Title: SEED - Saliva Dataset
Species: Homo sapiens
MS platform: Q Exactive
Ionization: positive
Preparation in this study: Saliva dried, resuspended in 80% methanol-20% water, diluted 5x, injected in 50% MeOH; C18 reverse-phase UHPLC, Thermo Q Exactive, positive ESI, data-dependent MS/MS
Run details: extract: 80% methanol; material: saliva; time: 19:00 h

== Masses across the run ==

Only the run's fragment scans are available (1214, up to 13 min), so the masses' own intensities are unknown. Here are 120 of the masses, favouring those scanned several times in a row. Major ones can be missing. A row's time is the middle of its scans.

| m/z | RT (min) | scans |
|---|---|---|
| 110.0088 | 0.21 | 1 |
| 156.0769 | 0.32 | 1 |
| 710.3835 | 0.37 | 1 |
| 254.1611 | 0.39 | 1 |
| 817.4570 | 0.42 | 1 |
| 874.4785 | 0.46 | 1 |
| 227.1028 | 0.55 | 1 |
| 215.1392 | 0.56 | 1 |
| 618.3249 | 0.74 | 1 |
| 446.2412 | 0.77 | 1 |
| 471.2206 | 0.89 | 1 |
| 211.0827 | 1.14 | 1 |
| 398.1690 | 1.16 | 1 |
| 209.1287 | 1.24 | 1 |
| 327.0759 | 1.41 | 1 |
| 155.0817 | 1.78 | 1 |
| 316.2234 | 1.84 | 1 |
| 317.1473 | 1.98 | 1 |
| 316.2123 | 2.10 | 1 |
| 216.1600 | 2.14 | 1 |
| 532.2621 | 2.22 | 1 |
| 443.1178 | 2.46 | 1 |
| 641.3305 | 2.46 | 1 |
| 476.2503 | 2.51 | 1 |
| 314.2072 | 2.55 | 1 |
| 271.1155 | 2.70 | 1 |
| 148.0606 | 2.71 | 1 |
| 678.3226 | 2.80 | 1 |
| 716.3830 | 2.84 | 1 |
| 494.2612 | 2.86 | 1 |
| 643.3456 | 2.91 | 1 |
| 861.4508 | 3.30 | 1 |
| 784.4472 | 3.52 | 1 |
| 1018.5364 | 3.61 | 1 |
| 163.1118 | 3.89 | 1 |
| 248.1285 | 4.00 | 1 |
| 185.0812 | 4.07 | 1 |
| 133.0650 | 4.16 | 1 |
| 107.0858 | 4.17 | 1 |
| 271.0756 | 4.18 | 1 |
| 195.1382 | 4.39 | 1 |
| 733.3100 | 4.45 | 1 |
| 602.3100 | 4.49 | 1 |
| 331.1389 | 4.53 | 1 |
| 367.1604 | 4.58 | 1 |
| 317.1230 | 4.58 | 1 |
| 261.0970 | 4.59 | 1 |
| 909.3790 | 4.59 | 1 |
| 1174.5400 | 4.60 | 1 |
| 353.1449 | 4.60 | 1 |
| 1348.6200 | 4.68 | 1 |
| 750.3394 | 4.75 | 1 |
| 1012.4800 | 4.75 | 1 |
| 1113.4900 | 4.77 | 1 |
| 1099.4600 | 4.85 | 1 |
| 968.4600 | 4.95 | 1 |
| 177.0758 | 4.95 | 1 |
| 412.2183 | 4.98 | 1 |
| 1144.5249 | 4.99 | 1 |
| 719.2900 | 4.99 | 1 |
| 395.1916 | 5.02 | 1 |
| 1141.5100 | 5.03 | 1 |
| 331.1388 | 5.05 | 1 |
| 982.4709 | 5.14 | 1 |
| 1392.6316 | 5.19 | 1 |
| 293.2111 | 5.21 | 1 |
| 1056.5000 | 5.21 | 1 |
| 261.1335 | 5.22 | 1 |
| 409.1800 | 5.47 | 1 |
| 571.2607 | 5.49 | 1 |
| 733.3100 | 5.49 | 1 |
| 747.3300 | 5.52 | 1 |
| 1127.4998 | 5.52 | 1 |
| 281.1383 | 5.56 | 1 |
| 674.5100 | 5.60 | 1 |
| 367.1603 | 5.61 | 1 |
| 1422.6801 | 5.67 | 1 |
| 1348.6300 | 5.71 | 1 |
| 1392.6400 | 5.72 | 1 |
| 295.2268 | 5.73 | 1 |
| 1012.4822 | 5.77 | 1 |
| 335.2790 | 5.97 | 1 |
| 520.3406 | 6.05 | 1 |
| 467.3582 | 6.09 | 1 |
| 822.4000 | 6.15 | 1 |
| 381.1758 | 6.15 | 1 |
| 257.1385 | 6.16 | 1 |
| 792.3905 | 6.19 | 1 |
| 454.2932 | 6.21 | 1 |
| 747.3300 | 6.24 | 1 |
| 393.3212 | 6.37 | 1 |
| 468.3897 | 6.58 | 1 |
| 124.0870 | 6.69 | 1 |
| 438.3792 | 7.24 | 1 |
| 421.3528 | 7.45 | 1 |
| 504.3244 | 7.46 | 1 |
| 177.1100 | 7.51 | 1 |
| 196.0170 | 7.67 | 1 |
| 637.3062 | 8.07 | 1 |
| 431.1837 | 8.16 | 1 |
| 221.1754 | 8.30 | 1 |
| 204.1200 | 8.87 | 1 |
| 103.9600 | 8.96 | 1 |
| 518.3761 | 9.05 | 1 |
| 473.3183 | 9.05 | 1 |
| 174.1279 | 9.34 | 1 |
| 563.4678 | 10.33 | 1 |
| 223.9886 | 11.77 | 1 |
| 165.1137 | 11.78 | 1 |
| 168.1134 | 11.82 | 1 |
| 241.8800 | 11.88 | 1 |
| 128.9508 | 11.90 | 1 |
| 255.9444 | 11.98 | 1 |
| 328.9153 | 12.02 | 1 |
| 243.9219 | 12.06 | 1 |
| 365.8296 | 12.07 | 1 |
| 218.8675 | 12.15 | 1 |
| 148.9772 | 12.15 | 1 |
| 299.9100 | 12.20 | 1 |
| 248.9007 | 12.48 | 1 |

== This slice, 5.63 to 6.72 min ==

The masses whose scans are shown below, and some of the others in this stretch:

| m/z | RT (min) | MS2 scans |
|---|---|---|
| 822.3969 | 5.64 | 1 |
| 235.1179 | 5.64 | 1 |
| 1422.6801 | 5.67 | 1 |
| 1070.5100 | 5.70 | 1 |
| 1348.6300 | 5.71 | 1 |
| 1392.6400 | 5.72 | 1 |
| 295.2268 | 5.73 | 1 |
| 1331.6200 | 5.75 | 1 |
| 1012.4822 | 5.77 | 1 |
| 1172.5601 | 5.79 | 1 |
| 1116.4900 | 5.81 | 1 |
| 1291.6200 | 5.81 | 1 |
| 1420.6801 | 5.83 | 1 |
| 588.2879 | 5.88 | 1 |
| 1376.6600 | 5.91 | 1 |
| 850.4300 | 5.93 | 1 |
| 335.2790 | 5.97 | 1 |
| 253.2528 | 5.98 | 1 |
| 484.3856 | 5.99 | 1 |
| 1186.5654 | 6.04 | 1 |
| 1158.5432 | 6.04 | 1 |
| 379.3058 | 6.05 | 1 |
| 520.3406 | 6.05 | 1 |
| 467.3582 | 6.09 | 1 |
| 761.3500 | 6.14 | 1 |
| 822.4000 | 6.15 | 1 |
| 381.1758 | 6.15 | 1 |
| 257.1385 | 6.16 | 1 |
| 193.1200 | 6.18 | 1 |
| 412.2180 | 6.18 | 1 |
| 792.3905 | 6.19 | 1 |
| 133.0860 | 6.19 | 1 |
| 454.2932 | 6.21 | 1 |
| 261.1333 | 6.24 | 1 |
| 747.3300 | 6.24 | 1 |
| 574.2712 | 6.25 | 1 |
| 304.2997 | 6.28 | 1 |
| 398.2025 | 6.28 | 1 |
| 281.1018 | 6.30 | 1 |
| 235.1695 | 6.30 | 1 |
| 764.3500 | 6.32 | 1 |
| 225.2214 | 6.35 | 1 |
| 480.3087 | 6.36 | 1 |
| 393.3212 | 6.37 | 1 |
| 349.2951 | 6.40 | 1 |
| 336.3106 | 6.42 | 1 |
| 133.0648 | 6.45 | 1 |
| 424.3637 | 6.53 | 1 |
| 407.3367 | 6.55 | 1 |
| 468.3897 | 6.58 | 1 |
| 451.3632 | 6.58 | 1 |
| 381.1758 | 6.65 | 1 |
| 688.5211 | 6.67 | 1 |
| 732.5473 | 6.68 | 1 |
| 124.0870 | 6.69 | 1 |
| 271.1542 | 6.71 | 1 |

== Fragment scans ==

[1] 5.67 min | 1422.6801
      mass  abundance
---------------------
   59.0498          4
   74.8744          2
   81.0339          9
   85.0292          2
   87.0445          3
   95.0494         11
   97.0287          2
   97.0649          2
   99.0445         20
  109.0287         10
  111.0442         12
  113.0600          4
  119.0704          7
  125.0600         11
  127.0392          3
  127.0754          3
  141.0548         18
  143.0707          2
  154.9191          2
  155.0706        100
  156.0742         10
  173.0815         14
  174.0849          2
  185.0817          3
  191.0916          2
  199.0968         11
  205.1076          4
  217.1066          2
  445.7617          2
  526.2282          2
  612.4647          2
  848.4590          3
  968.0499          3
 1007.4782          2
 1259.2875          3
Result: Small ions: 155.0706 C8H11O3+, 141.0548 C7H9O3+, 125.0600 C7H9O2+, 119.0704 C5H11O3+, 111.0442 C6H7O2+, 109.0287 C6H5O2+, 99.0445 C5H7O2+, 95.0494 C6H7O+, 81.0339 C5H5O+.

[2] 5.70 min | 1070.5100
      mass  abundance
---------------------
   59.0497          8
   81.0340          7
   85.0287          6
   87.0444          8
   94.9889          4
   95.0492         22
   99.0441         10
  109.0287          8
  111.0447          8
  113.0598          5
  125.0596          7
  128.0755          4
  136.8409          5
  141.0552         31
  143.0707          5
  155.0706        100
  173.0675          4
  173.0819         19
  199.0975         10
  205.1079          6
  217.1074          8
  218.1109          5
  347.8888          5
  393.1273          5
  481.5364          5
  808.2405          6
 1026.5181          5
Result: Small ions: 155.0706 C8H11O3+, 143.0707 C7H11O3+, 141.0552 C7H9O3+, 111.0447 C6H7O2+, 109.0287 C6H5O2+, 99.0441 C5H7O2+, 95.0492 C6H7O+, 87.0444 C4H7O2+, 85.0287 C4H5O2+, 81.0340 C5H5O+, 59.0497 C3H7O+.

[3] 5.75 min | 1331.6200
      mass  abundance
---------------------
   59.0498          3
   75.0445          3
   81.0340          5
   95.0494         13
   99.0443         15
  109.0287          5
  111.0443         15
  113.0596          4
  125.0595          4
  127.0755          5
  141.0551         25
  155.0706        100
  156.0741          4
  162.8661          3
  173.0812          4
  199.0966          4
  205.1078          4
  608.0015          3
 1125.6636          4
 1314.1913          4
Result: Small ions: 155.0706 C8H11O3+, 141.0551 C7H9O3+, 127.0755 C7H11O2+, 111.0443 C6H7O2+, 109.0287 C6H5O2+, 99.0443 C5H7O2+, 95.0494 C6H7O+.

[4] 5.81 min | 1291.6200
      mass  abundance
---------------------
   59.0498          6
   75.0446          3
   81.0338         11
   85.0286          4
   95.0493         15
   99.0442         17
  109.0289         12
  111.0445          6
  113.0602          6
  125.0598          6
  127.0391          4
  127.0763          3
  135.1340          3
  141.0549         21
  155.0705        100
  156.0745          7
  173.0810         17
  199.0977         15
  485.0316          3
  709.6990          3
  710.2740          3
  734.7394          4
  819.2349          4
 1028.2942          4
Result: Small ions: 155.0705 C8H11O3+, 141.0549 C7H9O3+, 125.0598 C7H9O2+, 113.0602 C6H9O2+, 111.0445 C6H7O2+, 109.0289 C6H5O2+, 99.0442 C5H7O2+, 95.0493 C6H7O+, 81.0338 C5H5O+, 59.0498 C3H7O+.

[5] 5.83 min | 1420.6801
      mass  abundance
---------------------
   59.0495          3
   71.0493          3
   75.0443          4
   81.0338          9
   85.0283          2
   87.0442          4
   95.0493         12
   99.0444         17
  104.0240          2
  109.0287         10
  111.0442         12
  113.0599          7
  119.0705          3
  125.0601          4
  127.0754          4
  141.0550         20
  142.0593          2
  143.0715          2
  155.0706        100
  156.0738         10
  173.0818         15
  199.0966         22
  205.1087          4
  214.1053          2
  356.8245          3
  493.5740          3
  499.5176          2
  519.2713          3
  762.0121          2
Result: Small ions: 155.0706 C8H11O3+, 141.0550 C7H9O3+, 113.0599 C6H9O2+, 111.0442 C6H7O2+, 109.0287 C6H5O2+, 99.0444 C5H7O2+, 95.0493 C6H7O+, 81.0338 C5H5O+.

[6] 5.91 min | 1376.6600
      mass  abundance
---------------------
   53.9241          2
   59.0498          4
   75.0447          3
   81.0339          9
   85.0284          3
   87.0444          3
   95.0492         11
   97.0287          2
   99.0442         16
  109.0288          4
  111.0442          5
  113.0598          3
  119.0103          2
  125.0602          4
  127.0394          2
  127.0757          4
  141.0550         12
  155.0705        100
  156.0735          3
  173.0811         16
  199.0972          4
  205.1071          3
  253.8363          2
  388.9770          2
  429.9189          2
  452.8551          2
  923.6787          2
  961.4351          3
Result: Small ions: 155.0705 C8H11O3+, 141.0550 C7H9O3+, 111.0442 C6H7O2+, 99.0442 C5H7O2+, 95.0492 C6H7O+, 81.0339 C5H5O+.

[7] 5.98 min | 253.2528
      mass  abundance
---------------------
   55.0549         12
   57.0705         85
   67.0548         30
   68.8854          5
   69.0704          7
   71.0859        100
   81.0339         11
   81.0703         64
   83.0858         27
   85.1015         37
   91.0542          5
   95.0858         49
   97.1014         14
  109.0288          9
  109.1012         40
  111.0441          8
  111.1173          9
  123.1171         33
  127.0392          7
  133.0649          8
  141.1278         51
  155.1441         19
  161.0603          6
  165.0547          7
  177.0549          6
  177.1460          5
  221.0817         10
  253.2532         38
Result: Ion formula C17H33O+; adduct and structure open.
Peak formulas, by exact mass:
- 55.0549 C4H7+
- 57.0705 C4H9+
- 67.0548 C5H7+
- 69.0704 C5H9+
- 71.0859 C5H11+
- 81.0703 C6H9+
- 83.0858 C6H11+
- 85.1015 C6H13+
- 95.0858 C7H11+
- 97.1014 C7H13+
- 109.1012 C8H13+
- 111.1173 C8H15+
- 123.1171 C9H15+
- 141.1278 C9H17O+
- 155.1441 C10H19O+ loss of C7H14
- 253.2532 C17H33O+ (precursor)

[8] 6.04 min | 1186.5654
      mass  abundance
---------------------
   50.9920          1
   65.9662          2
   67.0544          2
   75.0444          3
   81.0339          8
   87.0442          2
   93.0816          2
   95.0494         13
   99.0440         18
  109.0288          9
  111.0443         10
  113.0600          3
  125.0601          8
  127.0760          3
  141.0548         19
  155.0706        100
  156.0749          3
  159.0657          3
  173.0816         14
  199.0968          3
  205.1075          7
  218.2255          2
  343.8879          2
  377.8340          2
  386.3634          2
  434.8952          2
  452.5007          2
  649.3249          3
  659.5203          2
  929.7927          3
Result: Ion C50H92NO30+, likely [2M+NH4]+ of C25H44O15; structure open. Another ion of the same compound would help confirm this.
Peak formulas, by exact mass:
- 81.0339 C5H5O+
- 95.0494 C6H7O+
- 99.0440 C5H7O2+
- 109.0288 C6H5O2+
- 111.0443 C6H7O2+
- 125.0601 C7H9O2+
- 141.0548 C7H9O3+
- 155.0706 C8H11O3+
- 173.0816 C8H13O4+
- 205.1075 C9H17O5+

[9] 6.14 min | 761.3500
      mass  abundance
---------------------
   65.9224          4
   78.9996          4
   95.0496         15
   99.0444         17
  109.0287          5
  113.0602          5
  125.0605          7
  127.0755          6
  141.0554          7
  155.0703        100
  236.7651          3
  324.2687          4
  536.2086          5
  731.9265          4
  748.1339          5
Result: Small ions: 155.0703 C8H11O3+, 141.0554 C7H9O3+, 127.0755 C7H11O2+, 125.0605 C7H9O2+, 99.0444 C5H7O2+, 95.0496 C6H7O+.

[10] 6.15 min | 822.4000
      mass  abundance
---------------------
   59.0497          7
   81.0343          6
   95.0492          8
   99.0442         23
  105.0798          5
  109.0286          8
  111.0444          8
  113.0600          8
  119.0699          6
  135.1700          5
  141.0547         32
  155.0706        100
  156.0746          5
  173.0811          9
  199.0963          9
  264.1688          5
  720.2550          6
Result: Small ions: 155.0706 C8H11O3+, 141.0547 C7H9O3+, 119.0699 C5H11O3+, 113.0600 C6H9O2+, 111.0444 C6H7O2+, 109.0286 C6H5O2+, 99.0442 C5H7O2+, 95.0492 C6H7O+, 81.0343 C5H5O+, 59.0497 C3H7O+.

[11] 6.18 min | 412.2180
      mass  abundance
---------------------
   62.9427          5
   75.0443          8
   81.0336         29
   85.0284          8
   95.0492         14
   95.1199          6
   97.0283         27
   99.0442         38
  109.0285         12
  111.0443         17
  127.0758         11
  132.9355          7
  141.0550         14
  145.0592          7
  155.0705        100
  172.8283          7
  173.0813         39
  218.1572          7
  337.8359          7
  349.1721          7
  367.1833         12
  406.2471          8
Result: Ion C17H34NO10+, likely [M+NH4]+ of C17H30O10; structure open.
Peak formulas, by exact mass:
- 75.0443 C3H7O2+
- 81.0336 C5H5O+
- 85.0284 C4H5O2+
- 95.0492 C6H7O+
- 97.0283 C5H5O2+
- 99.0442 C5H7O2+
- 109.0285 C6H5O2+
- 111.0443 C6H7O2+
- 127.0758 C7H11O2+
- 141.0550 C7H9O3+
- 155.0705 C8H11O3+
- 173.0813 C8H13O4+

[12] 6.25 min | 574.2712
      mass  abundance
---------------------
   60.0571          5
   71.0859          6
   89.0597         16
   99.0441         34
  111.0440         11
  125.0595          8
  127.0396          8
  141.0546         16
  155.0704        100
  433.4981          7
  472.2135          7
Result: Ion C23H44NO15+, likely [M+NH4]+ of C23H40O15; structure open.
Peak formulas, by exact mass:
- 71.0859 C5H11+
- 89.0597 C4H9O2+
- 99.0441 C5H7O2+
- 111.0440 C6H7O2+
- 125.0595 C7H9O2+
- 127.0396 C6H7O3+
- 141.0546 C7H9O3+
- 155.0704 C8H11O3+

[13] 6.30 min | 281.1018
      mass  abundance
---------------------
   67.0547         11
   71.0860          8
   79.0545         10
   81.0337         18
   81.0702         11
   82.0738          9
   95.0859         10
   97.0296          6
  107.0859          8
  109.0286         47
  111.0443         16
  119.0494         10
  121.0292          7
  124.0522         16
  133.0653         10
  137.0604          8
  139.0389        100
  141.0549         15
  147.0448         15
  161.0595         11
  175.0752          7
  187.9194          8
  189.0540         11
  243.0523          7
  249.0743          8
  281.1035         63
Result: Tentative composition C14H17O6+.
Peak formulas, by exact mass:
- 67.0547 C5H7+
- 71.0860 C5H11+
- 79.0545 C6H7+
- 81.0337 C5H5O+
- 81.0702 C6H9+
- 95.0859 C7H11+
- 97.0296 C5H5O2+
- 107.0859 C8H11+
- 109.0286 C6H5O2+
- 111.0443 C6H7O2+
- 119.0494 C8H7O+
- 121.0292 C7H5O2+
- 124.0522 C7H8O2+•
- 133.0653 C9H9O+
- 137.0604 C8H9O2+
- 139.0389 C7H7O3+
- 141.0549 C7H9O3+
- 147.0448 C9H7O2+
- 161.0595 C10H9O2+
- 175.0752 C11H11O2+
- 189.0540 C11H9O3+ loss of C3H8O3
- 281.1035 C14H17O6+ (precursor)

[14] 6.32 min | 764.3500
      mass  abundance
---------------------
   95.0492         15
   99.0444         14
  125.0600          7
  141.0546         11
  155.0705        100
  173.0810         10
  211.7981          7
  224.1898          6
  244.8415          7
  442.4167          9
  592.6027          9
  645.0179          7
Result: Small ions: 155.0705 C8H11O3+, 125.0600 C7H9O2+, 99.0444 C5H7O2+, 95.0492 C6H7O+.

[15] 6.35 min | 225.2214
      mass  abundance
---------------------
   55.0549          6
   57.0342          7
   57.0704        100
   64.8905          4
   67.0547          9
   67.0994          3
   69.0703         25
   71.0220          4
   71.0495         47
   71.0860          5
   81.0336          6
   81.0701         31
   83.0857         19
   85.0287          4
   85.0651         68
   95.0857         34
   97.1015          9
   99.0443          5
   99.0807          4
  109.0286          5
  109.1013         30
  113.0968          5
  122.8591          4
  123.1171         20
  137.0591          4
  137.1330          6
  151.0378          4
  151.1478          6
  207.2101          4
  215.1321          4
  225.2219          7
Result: Ion formula C15H29O+; adduct and structure open.
Peak formulas, by exact mass:
- 55.0549 C4H7+
- 57.0342 C3H5O+
- 57.0704 C4H9+
- 67.0547 C5H7+
- 69.0703 C5H9+
- 71.0495 C4H7O+
- 71.0860 C5H11+
- 81.0701 C6H9+
- 83.0857 C6H11+
- 85.0651 C5H9O+
- 95.0857 C7H11+
- 97.1015 C7H13+
- 99.0807 C6H11O+
- 109.1013 C8H13+
- 113.0968 C7H13O+
- 123.1171 C9H15+
- 137.1330 C10H17+ loss of C5H12O
- 151.1478 C11H19+ loss of C4H10O
- 225.2219 C15H29O+ (precursor)

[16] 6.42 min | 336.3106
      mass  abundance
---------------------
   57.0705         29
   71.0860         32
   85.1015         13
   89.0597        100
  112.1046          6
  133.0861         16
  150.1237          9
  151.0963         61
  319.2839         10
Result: [M+NH4]+ of C18H38O4; probably Triethylene Glycol Monododecyl Ether, CCCCCCCCCCCCOCCOCCOCCO or a near isomer.
Peak formulas, by exact mass:
- 57.0705 C4H9+
- 71.0860 C5H11+
- 85.1015 C6H13+
- 151.0963 C6H15O4+
- 319.2839 C18H39O4+ loss of NH3

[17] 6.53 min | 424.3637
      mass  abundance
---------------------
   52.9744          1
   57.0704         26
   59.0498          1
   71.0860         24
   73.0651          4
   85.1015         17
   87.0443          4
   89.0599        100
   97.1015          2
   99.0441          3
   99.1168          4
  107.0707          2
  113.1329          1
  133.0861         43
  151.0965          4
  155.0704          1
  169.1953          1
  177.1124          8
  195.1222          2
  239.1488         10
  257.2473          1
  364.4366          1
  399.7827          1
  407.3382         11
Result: Tentatively Laureth-5, CCCCCCCCCCCCOCCOCCOCCOCCOCCO or a related isomer (C22H46O6, [M+NH4]+). Likely class: Organooxygen compounds.
Peak formulas, by exact mass:
- 57.0704 C4H9+
- 71.0860 C5H11+
- 73.0651 C4H9O+
- 85.1015 C6H13+
- 87.0443 C4H7O2+
- 151.0965 C6H15O4+
- 239.1488 C10H23O6+
- 407.3382 C22H47O6+ loss of NH3

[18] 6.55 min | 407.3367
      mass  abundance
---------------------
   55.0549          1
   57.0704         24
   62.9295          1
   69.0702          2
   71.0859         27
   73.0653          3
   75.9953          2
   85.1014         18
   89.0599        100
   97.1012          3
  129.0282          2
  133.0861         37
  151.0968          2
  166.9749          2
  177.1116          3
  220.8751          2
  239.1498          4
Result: Comes out with scan 17, and the two masses fit one molecule, C22H46O6, as [M+NH4]+ there and [M+H]+ here. C22H46O6, seen as [M+H]+. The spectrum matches Laureth-5, CCCCCCCCCCCCOCCOCCOCCOCCOCCO (MSI level 2). The spectrum does not place double bonds or branches.
Peak formulas, by exact mass:
- 57.0704 C4H9+
- 69.0702 C5H9+
- 71.0859 C5H11+
- 73.0653 C4H9O+
- 85.1014 C6H13+
- 97.1012 C7H13+
- 151.0968 C6H15O4+
- 239.1498 C10H23O6+

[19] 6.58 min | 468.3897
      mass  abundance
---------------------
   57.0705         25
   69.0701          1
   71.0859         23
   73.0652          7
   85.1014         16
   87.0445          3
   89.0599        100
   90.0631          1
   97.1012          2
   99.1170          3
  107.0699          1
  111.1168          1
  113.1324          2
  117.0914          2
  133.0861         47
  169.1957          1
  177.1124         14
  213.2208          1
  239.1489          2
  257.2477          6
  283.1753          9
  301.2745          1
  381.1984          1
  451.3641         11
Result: Tentatively Hexaethylene glycol monododecyl ether, CCCCCCCCCCCCOCCOCCOCCOCCOCCOCCO or a related isomer (C24H50O7, [M+NH4]+).
Peak formulas, by exact mass:
- 57.0705 C4H9+
- 71.0859 C5H11+
- 73.0652 C4H9O+
- 85.1014 C6H13+
- 257.2477 C16H33O2+
- 283.1753 C12H27O7+
- 451.3641 C24H51O7+ loss of NH3

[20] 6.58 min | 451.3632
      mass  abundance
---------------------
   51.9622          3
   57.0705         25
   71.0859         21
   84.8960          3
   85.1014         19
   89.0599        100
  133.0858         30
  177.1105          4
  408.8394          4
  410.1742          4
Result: Elutes with scan 19, and the two masses fit one molecule, C24H50O7, as [M+NH4]+ there and [M+H]+ here. That would make the ion C24H51O7+.
Peak formulas, by exact mass:
- 57.0705 C4H9+
- 71.0859 C5H11+
- 85.1014 C6H13+

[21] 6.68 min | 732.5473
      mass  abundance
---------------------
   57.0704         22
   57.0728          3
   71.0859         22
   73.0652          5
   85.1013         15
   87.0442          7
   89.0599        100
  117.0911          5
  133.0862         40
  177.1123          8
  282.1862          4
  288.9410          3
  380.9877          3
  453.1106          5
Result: Tentatively CCCCCCCCCCCCOCCOCCOCCOCCOCCOCCOCCOCCOCCOCCOCCOCCO or a related isomer (C36H74O13, [M+NH4]+).
Peak formulas, by exact mass:
- 57.0704 C4H9+
- 71.0859 C5H11+
- 73.0652 C4H9O+
- 85.1013 C6H13+
- 87.0442 C4H7O2+
- 89.0599 C4H9O2+
- 117.0911 C6H13O2+
- 133.0862 C6H13O3+
- 177.1123 C8H17O4+
- 282.1862 C19H24NO+

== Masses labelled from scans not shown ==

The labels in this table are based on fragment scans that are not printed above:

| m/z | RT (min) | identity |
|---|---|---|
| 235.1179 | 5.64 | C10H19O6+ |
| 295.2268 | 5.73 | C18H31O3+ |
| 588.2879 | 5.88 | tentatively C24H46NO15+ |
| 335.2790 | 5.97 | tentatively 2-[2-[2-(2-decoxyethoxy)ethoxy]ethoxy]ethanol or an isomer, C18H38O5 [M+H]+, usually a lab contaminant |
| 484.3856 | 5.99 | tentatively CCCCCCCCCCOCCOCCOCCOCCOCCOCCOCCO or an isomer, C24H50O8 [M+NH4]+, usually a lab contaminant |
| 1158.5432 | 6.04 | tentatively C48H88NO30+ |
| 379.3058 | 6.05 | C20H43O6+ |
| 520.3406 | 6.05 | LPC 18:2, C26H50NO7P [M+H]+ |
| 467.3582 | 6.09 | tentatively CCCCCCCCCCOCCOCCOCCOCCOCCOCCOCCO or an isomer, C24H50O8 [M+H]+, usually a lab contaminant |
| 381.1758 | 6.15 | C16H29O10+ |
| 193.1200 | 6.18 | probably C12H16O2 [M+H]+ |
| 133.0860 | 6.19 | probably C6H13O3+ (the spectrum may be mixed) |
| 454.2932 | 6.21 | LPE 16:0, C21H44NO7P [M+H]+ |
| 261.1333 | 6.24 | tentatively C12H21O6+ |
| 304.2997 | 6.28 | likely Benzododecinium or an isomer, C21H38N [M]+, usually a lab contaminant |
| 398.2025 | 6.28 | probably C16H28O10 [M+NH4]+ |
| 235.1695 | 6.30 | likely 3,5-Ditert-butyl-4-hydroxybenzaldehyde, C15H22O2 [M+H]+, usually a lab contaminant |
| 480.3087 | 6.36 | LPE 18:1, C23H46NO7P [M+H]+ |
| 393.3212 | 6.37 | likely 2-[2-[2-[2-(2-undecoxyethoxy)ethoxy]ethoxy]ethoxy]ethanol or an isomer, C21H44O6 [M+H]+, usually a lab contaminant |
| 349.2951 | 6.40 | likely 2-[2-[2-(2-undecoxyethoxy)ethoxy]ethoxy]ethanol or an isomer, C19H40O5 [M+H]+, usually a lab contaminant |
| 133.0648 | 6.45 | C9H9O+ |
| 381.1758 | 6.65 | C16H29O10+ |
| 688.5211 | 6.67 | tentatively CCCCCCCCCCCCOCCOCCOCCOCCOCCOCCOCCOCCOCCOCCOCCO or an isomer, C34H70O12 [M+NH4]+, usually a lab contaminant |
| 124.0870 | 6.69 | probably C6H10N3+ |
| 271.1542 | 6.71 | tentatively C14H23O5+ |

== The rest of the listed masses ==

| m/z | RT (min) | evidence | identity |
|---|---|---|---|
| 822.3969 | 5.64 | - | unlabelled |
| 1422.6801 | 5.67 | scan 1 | unlabelled |
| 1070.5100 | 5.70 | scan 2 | unlabelled |
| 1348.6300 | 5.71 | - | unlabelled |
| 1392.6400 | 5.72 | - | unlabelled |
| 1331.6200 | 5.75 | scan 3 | unlabelled |
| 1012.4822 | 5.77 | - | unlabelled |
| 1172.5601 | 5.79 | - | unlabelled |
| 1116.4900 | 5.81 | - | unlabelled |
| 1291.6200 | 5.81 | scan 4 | unlabelled |
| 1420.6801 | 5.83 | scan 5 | unlabelled |
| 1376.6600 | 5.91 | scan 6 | unlabelled |
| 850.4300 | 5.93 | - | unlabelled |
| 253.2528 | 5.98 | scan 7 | C17H33O+ |
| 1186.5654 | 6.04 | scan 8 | probably C25H44O15 [2M+NH4]+ |
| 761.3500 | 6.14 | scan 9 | unlabelled |
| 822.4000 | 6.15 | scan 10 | unlabelled |
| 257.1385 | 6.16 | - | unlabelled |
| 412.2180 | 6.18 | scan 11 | probably C17H30O10 [M+NH4]+ |
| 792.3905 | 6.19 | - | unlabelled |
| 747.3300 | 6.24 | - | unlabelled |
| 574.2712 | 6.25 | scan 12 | probably C23H40O15 [M+NH4]+ |
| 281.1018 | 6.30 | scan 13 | tentatively C14H17O6+ |
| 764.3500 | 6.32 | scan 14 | unlabelled |
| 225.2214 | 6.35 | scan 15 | C15H29O+ |
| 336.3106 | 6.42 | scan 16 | likely Triethylene Glycol Monododecyl Ether or an isomer, C18H38O4 [M+NH4]+, usually a lab contaminant |
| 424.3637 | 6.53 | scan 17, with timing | probably [M+NH4]+ of the molecule that gives 407.3367 (putatively Laureth-5 or an isomer), usually a lab contaminant |
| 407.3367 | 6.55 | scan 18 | putatively Laureth-5 or an isomer, C22H46O6 [M+H]+, usually a lab contaminant |
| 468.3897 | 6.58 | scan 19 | tentatively Hexaethylene glycol monododecyl ether or an isomer, C24H50O7 [M+NH4]+, usually a lab contaminant |
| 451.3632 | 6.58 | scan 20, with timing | probably [M+H]+ of the molecule that gives 468.3897 (tentatively Hexaethylene glycol monododecyl ether or an isomer), usually a lab contaminant |
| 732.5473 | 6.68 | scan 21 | tentatively CCCCCCCCCCCCOCCOCCOCCOCCOCCOCCOCCOCCOCCOCCOCCOCCO or an isomer, C36H74O13 [M+NH4]+, usually a lab contaminant |

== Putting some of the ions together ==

- At 6.55 min, 2 masses probably come from one molecule, putatively Laureth-5 or an isomer (C22H46O6), usually a lab contaminant: 407.3367 [M+H]+ and 424.3637 [M+NH4]+.
- At 6.58 min, 2 masses probably come from one molecule, tentatively Hexaethylene glycol monododecyl ether or an isomer (C24H50O7), usually a lab contaminant: 468.3897 [M+NH4]+ and 451.3632 [M+H]+.